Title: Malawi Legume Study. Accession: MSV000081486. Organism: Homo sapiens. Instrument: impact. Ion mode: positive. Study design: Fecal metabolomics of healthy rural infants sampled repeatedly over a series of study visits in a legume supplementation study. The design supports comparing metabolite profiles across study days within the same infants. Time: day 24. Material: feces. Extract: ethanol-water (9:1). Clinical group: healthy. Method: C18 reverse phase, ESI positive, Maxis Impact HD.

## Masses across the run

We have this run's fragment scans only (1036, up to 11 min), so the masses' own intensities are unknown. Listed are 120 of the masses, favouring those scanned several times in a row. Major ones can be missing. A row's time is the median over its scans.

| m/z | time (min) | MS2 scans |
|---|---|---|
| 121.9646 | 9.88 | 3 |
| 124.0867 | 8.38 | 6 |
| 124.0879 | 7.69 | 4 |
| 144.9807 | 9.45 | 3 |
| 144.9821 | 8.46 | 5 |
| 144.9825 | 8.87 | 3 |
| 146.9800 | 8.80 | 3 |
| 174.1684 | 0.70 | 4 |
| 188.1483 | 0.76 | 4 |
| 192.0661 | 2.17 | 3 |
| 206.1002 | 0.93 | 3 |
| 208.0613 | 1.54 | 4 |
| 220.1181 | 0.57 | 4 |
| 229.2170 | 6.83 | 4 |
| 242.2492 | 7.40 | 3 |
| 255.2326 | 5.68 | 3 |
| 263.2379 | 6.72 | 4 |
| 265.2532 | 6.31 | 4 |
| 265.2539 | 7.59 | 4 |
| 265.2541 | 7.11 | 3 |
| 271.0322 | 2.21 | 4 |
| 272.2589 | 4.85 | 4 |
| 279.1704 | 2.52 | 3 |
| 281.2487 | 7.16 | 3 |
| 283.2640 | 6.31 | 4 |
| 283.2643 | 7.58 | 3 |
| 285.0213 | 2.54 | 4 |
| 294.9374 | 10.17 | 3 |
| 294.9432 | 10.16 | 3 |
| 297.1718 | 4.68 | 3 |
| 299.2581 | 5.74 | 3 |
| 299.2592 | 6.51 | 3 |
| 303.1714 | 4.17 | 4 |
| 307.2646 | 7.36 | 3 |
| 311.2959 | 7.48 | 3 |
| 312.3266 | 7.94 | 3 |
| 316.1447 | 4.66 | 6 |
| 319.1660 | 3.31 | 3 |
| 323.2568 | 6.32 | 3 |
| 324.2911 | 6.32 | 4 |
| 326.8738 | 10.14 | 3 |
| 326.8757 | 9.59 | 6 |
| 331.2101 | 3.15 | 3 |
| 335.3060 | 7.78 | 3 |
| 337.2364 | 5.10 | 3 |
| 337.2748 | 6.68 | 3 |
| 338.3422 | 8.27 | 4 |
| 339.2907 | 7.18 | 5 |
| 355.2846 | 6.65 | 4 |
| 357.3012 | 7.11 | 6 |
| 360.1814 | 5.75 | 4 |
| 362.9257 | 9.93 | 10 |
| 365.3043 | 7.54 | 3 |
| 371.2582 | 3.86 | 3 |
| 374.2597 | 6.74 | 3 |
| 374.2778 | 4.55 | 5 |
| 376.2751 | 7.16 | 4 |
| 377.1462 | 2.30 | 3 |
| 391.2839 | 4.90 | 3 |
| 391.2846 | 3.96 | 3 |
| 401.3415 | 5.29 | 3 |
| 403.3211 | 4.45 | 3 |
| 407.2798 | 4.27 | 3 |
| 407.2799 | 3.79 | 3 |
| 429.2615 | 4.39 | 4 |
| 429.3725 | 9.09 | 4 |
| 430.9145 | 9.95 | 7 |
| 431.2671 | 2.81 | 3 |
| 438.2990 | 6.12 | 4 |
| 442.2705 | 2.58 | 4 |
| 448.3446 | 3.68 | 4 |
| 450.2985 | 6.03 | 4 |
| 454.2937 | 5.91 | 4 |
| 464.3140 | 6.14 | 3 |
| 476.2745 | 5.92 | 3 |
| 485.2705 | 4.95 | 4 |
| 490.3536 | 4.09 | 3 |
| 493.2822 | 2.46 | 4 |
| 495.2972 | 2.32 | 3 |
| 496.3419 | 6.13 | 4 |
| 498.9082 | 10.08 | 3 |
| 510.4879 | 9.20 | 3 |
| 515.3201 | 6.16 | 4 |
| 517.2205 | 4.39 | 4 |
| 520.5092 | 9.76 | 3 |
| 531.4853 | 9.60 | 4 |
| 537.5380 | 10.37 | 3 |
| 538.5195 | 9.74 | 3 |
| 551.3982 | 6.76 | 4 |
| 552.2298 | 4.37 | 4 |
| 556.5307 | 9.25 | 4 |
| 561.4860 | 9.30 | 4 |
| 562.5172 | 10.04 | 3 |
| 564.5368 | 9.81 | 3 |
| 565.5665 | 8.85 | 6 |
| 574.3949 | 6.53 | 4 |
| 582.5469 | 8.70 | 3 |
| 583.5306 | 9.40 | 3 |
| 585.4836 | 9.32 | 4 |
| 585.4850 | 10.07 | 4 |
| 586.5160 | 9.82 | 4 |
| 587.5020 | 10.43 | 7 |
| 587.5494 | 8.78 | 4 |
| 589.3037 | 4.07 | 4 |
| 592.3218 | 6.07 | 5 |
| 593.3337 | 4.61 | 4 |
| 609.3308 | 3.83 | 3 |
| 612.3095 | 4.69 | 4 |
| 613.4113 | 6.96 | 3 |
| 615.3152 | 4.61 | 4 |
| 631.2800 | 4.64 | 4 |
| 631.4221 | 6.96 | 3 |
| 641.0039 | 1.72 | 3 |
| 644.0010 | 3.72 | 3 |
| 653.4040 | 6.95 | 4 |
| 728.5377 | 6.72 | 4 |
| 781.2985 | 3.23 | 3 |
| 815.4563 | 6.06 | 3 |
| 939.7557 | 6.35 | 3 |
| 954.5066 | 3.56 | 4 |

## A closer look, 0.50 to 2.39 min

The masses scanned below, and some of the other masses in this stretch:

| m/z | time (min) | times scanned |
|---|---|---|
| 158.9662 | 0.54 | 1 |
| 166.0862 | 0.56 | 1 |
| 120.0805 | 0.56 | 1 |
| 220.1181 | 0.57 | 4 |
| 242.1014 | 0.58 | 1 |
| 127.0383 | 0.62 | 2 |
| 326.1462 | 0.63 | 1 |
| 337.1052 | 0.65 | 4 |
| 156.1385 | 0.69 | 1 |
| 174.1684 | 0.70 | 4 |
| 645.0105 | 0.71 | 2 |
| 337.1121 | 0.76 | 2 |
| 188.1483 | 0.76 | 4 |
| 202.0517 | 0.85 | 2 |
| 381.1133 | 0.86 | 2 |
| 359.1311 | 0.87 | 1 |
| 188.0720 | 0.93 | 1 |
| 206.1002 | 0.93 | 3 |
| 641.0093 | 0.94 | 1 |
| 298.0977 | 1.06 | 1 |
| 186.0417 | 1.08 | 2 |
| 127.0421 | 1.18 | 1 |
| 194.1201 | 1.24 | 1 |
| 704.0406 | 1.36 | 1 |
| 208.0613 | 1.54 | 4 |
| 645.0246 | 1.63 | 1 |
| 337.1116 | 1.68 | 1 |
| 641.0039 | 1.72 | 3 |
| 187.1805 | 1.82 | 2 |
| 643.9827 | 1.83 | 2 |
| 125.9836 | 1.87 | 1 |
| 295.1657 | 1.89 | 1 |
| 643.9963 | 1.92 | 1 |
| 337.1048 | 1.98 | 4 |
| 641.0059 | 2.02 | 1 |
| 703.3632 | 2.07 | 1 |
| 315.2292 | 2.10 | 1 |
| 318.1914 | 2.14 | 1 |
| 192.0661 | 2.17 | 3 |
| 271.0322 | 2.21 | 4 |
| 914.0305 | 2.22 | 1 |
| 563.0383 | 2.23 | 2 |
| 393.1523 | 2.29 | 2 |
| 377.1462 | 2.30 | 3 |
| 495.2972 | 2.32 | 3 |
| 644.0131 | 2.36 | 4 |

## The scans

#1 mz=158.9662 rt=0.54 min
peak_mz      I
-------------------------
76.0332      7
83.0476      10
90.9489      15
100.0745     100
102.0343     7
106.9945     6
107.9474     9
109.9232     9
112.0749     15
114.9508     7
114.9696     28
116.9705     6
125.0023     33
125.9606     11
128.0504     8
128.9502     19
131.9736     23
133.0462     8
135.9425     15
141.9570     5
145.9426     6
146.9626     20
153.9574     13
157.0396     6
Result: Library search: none. No formula scored well.

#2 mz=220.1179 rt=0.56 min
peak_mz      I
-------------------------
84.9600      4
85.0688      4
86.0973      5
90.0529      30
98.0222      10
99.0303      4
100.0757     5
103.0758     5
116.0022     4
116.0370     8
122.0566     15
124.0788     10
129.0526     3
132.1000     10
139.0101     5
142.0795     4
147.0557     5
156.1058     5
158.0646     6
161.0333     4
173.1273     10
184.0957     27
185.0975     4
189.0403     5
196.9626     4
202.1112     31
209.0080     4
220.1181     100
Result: Assigned ions: 184.0957 C9H14NO3+, 103.0758 C5H11O2+, 100.0757 C5H10NO+, 86.0973 C5H12N+. Ion formula C9H18NO5+; adduct and structure open.

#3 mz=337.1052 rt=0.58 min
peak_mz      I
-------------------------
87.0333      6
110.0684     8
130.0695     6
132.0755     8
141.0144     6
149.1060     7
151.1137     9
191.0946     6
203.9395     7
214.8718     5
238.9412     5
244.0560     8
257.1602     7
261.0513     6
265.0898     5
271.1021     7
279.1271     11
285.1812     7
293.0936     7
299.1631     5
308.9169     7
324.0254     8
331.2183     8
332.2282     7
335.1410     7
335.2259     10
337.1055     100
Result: Ion formula probably C18H18NaO5+. This ion alone may not settle the call.

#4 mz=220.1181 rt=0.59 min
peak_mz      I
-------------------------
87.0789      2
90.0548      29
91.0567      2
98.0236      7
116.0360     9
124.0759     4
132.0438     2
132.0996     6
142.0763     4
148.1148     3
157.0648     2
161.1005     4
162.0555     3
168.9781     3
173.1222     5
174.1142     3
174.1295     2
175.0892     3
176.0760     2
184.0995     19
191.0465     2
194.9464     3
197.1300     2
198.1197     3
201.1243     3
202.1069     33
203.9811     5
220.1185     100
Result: Tentatively pantothenic acid, CC(C)(CO)C(O)C(=O)NCCC(=O)O (C9H17NO5, [M+H]+). This scan alone may not settle the call. Estimated probability 0.52.
Possible structures for C9H17NO5 [M+H]+ (probability): pantothenic acid, CC(C)(CO)C(O)C(=O)NCCC(=O)O, p=0.52; not listed, p=0.48

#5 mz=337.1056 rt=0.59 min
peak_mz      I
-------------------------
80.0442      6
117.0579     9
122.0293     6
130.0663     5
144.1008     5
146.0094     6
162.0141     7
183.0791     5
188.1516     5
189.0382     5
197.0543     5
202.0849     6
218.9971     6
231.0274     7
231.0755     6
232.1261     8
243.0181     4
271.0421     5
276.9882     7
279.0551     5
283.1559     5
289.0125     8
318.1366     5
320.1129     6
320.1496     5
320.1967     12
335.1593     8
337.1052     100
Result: Ion formula probably C18H18NaO5+. This ion alone may not settle the call.

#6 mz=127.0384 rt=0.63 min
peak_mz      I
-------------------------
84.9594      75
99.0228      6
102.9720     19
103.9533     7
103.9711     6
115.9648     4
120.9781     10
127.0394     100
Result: Likely inorganic or metal-containing ion. Estimated probability 0.80.

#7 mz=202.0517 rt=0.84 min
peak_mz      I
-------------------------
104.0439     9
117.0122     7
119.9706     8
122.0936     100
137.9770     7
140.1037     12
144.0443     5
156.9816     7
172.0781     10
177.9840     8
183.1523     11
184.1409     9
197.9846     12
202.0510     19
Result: Fragments: 144.0443 C4H11NNaOS+, 122.0936 C6H13NNa+. [M+Na]+ of C6H13NO3S, probably Cyclamate, O=S(=O)(O)NC1CCCCC1. Estimated probability 0.78. Class: Organic sulfuric acids and derivatives.
Possible structures for C6H13NO3S [M+Na]+ (probability): Cyclamate, O=S(=O)(O)NC1CCCCC1, p=0.78; not listed, p=0.22

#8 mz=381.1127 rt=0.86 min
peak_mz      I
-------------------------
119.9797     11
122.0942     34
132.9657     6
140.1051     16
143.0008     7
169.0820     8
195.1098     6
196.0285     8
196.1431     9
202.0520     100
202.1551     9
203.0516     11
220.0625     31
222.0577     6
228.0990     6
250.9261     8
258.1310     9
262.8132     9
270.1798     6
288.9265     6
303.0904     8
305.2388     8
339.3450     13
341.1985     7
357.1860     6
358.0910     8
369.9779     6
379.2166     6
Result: Comes out with scan 7, and the two masses fit one molecule, C6H13NO3S, as [M+Na]+ there and [2M+Na]+ here. Tentatively Cyclamate, O=S(=O)(O)NC1CCCCC1 (C6H13NO3S, [2M+Na]+). This ion alone may not settle the call. Estimated probability 0.51.

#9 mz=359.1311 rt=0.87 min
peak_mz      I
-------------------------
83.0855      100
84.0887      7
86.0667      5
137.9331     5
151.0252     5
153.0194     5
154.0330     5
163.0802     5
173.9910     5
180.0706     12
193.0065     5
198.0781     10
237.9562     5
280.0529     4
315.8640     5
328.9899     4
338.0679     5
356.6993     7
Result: Tentatively Cyclamate, O=S(=O)(O)NC1CCCCC1 (C6H13NO3S, [2M+H]+). This ion alone may not settle the call. Estimated probability 0.54.

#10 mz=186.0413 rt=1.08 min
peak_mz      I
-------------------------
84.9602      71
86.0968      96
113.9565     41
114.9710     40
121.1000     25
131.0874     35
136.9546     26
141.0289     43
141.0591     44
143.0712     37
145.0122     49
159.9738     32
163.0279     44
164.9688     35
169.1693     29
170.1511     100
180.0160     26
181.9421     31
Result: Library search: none. No formula scored well.

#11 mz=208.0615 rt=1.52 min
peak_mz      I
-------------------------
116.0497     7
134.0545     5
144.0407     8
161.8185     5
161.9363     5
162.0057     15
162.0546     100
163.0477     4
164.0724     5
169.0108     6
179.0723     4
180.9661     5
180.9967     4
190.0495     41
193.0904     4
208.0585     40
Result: C10H10NO4+; most likely C10H9NO4 as [M+H]+. No structure assigned. This scan alone may not settle the call. Estimated probability 0.92.

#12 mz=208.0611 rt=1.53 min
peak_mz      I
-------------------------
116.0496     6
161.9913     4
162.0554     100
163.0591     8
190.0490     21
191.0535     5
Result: C10H10NO4+; most likely C10H9NO4 as [M+H]+. No structure assigned. This scan alone may not settle the call. Estimated probability 0.92.
Possible structures for C10H9NO4 [M+H]+ (probability): 2-(6-hydroxy-2-oxo-1,3-dihydroindol-3-yl)acetic acid, O=C(O)CC1C(=O)Nc2cc(O)ccc21, p=0.15; 2-(5-hydroxy-2-oxo-1,3-dihydroindol-3-yl)acetic acid, O=C(O)CC1C(=O)Nc2ccc(O)cc21 (in silico), p=0.06; not listed, p=0.79

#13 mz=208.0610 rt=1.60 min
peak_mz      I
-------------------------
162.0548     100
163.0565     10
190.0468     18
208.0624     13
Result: C10H10NO4+; most likely C10H9NO4 as [M+H]+. No structure assigned. This scan alone may not settle the call. Estimated probability 0.92.

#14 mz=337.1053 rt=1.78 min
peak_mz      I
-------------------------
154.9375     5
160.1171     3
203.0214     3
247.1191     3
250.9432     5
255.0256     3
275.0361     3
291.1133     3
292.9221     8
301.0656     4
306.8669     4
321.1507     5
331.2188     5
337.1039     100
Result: Ion formula C18H18NaO5+; adduct and structure open. This ion alone may not settle the call.

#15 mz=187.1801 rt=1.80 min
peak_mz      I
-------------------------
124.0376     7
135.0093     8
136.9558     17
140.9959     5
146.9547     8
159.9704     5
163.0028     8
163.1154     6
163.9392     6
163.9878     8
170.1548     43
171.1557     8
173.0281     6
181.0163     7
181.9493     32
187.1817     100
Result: Ion formula C10H23N2O+; adduct and structure open. This scan alone may not settle the call.

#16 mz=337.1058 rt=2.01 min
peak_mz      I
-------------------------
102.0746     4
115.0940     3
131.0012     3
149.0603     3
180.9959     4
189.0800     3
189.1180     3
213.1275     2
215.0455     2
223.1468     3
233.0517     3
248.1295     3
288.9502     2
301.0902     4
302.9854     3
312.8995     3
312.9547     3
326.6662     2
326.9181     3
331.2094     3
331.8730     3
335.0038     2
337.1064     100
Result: Ion formula probably C18H18NaO5+. This ion alone may not settle the call.

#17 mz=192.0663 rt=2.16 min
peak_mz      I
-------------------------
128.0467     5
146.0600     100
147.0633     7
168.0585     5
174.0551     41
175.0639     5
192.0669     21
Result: Peaks explained: 174.0551 C10H8NO2+, 146.0600 C9H8NO+. [M+H]+ of C10H9NO3, probably (2-oxo-2,3-dihydro-1H-indol-3-yl)acetic acid, O=C(O)CC1C(O)=Nc2ccccc21. Estimated probability 0.77. Class: Indoles and derivatives.
Possible structures for C10H9NO3 [M+H]+ (probability): (2-oxo-2,3-dihydro-1H-indol-3-yl)acetic acid, O=C(O)CC1C(O)=Nc2ccccc21, p=0.77; 4-hydroxy-1,2-dihydroquinoline-2-carboxylic acid, O=C(O)C1C=C(O)c2ccccc2N1, p=0.03; not listed, p=0.20

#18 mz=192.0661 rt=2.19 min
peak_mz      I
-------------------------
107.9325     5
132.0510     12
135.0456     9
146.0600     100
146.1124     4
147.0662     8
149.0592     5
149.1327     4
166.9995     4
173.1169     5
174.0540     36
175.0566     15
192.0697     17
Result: [M+H]+ of C10H9NO3, probably (2-oxo-2,3-dihydro-1H-indol-3-yl)acetic acid, O=C(O)CC1C(O)=Nc2ccccc21. Estimated probability 0.73. Class: Indoles and derivatives. This scan alone may not settle the call.
Possible structures for C10H9NO3 [M+H]+ (probability): (2-oxo-2,3-dihydro-1H-indol-3-yl)acetic acid, O=C(O)CC1C(O)=Nc2ccccc21, p=0.73; 4-hydroxy-1,2-dihydroquinoline-2-carboxylic acid, O=C(O)C1C=C(O)c2ccccc2N1, p=0.03; not listed, p=0.24

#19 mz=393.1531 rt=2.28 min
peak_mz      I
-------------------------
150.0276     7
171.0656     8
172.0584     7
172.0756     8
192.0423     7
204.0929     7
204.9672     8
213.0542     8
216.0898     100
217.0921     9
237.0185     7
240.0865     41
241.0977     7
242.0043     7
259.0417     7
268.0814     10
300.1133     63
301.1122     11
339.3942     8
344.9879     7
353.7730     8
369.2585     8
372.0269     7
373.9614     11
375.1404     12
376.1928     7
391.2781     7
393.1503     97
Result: C16H21N6O6+; most likely C16H20N6O6 as [M+H]+. No structure assigned. This scan alone may not settle the call. Estimated probability 0.71.
Possible structures for C16H20N6O6 [M+H]+ (probability): COC(=O)NC(C(=O)OC)C(O)Cc1c(C)nc2n(C)c3nc[nH]c3c(=O)n12, p=0.28; not listed, p=0.72

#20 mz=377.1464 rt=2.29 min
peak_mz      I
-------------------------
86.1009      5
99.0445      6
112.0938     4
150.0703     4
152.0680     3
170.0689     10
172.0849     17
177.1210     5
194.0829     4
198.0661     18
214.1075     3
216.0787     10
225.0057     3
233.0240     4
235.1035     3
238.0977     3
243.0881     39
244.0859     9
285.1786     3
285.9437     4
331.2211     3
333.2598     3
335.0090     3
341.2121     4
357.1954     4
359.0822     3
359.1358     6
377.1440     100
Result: Fragments: 244.0859 C16H10N3+, 198.0661 C11H8N3O+. Tentatively Riboflavin, Cc1cc2nc3c(=O)[nH]c(=O)nc-3n(CC(O)C(O)C(O)CO)c2cc1C (C17H20N4O6, [M+H]+). Estimated probability 0.58. Class: Pteridines and derivatives.
Possible structures for C17H20N4O6 [M+H]+ (probability): Riboflavin, Cc1cc2nc3c(=O)[nH]c(=O)nc-3n(CC(O)C(O)C(O)CO)c2cc1C, p=0.58; Cc1ccc2c(nc3c(=O)[nH]c(=O)nc-3n2CC(O)C(O)C(O)CO)c1C, p=0.10; Cc1cc2nc3c(=O)n(O)c(=O)nc-3n(CC(O)C(O)CCO)c2cc1C (in silico), p=0.03; not listed, p=0.29

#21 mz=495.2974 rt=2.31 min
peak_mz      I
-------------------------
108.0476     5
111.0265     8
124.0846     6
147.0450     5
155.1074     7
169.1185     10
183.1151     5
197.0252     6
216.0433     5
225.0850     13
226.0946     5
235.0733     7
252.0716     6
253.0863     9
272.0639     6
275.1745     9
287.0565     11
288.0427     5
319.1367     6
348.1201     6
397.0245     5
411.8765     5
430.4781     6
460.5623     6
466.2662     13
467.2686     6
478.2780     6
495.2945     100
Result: Ion formula C28H39N4O4+; adduct and structure open. This scan alone may not settle the call.

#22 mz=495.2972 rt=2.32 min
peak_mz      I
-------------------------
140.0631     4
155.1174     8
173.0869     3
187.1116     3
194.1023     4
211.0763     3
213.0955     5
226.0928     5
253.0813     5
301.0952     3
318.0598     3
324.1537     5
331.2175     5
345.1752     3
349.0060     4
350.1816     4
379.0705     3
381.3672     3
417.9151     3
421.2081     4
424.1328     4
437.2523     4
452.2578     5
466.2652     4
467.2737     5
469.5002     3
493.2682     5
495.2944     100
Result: Ion formula C28H39N4O4+; adduct and structure open. This scan alone may not settle the call.

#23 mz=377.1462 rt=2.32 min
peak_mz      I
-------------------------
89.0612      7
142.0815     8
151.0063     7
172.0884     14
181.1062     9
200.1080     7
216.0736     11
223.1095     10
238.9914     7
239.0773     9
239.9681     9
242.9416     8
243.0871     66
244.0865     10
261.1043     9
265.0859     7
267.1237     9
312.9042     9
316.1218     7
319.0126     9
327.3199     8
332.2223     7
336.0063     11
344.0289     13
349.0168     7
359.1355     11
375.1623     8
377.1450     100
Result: Assigned product ions: 359.1355 C17H19N4O5+, 244.0865 C16H10N3+, 239.0773 C9H11N4O4+, 223.1095 C11H15N2O3+, 200.1080 C13H14NO+, 89.0612 C4H9O2+. Tentatively Riboflavin, Cc1cc2nc3c(=O)[nH]c(=O)nc-3n(CC(O)C(O)C(O)CO)c2cc1C (C17H20N4O6, [M+H]+). Estimated probability 0.58. Class: Pteridines and derivatives.
Possible structures for C17H20N4O6 [M+H]+ (probability): Riboflavin, Cc1cc2nc3c(=O)[nH]c(=O)nc-3n(CC(O)C(O)C(O)CO)c2cc1C, p=0.58; Cc1ccc2c(nc3c(=O)[nH]c(=O)nc-3n2CC(O)C(O)C(O)CO)c1C, p=0.13; not listed, p=0.29

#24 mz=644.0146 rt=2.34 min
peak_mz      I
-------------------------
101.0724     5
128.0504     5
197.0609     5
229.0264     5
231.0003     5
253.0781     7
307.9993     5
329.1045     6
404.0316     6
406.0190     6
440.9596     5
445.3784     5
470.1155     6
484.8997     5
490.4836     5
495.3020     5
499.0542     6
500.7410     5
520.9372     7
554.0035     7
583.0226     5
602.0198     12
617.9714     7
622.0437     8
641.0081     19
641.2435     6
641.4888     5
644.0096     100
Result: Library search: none. No formula scored well. Fragments with one fitting formula: 128.0504 C9H6N+, 101.0724 C4H9N2O+.

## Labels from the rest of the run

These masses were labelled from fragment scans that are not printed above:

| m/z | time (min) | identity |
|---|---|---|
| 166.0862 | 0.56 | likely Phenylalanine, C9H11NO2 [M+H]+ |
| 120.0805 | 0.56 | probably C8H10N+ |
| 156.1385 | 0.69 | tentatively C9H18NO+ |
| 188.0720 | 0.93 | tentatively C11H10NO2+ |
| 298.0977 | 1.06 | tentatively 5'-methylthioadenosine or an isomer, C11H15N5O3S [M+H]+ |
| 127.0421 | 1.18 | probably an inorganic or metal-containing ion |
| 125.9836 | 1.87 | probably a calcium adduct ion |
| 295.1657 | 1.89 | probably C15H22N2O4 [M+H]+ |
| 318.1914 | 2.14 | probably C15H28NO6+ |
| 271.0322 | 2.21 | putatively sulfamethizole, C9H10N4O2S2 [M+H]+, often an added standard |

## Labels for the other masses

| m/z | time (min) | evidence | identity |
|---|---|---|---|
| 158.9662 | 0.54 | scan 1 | unlabelled |
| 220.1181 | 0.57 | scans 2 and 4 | tentatively pantothenic acid, C9H17NO5 [M+H]+ |
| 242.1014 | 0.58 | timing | probably [M+Na]+ of the molecule that gives 220.1181 (tentatively pantothenic acid) |
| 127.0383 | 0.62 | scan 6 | probably an inorganic or metal-containing ion |
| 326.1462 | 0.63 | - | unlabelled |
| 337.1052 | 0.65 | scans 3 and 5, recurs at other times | tentatively C18H18NaO5+ (perhaps background, or a peak's tail) |
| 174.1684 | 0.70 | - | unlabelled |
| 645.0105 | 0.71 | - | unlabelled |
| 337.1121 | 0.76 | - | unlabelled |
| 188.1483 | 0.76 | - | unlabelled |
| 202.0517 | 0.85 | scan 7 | likely Cyclamate, C6H13NO3S [M+Na]+ |
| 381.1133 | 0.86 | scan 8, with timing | probably [2M+Na]+ of the molecule that gives 202.0517 (likely Cyclamate) |
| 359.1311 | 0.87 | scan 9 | tentatively Cyclamate, C6H13NO3S [2M+H]+ |
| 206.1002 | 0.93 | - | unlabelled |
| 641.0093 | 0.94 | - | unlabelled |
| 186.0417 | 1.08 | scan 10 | unlabelled |
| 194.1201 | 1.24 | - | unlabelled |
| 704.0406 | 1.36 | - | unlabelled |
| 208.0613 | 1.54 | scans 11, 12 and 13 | probably C10H9NO4 [M+H]+ |
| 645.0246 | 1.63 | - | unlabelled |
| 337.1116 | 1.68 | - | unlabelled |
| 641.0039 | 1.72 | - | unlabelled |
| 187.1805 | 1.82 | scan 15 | probably C10H23N2O+ |
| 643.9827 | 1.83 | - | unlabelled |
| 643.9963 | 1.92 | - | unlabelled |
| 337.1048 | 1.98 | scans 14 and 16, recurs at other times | probably C18H18NaO5+ (perhaps background, or a peak's tail) |
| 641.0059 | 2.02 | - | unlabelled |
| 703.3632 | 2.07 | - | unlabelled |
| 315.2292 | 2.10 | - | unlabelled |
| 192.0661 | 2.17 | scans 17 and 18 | likely (2-oxo-2,3-dihydro-1H-indol-3-yl)acetic acid, C10H9NO3 [M+H]+ |
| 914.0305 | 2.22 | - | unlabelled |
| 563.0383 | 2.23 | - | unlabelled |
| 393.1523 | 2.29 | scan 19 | probably C16H20N6O6 [M+H]+ |
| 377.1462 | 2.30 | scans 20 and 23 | tentatively Riboflavin, C17H20N4O6 [M+H]+ |
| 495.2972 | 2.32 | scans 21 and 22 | probably C28H39N4O4+ |
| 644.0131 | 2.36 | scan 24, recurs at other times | unlabelled (perhaps background, or a peak's tail) |

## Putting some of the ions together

- At 0.57 min, 2 masses probably come from one molecule, tentatively pantothenic acid (C9H17NO5): 220.1181 [M+H]+ and 242.1014 [M+Na]+.
- At 0.85 min, 2 masses probably come from one molecule, likely Cyclamate (C6H13NO3S): 202.0517 [M+Na]+ and 381.1133 [2M+Na]+.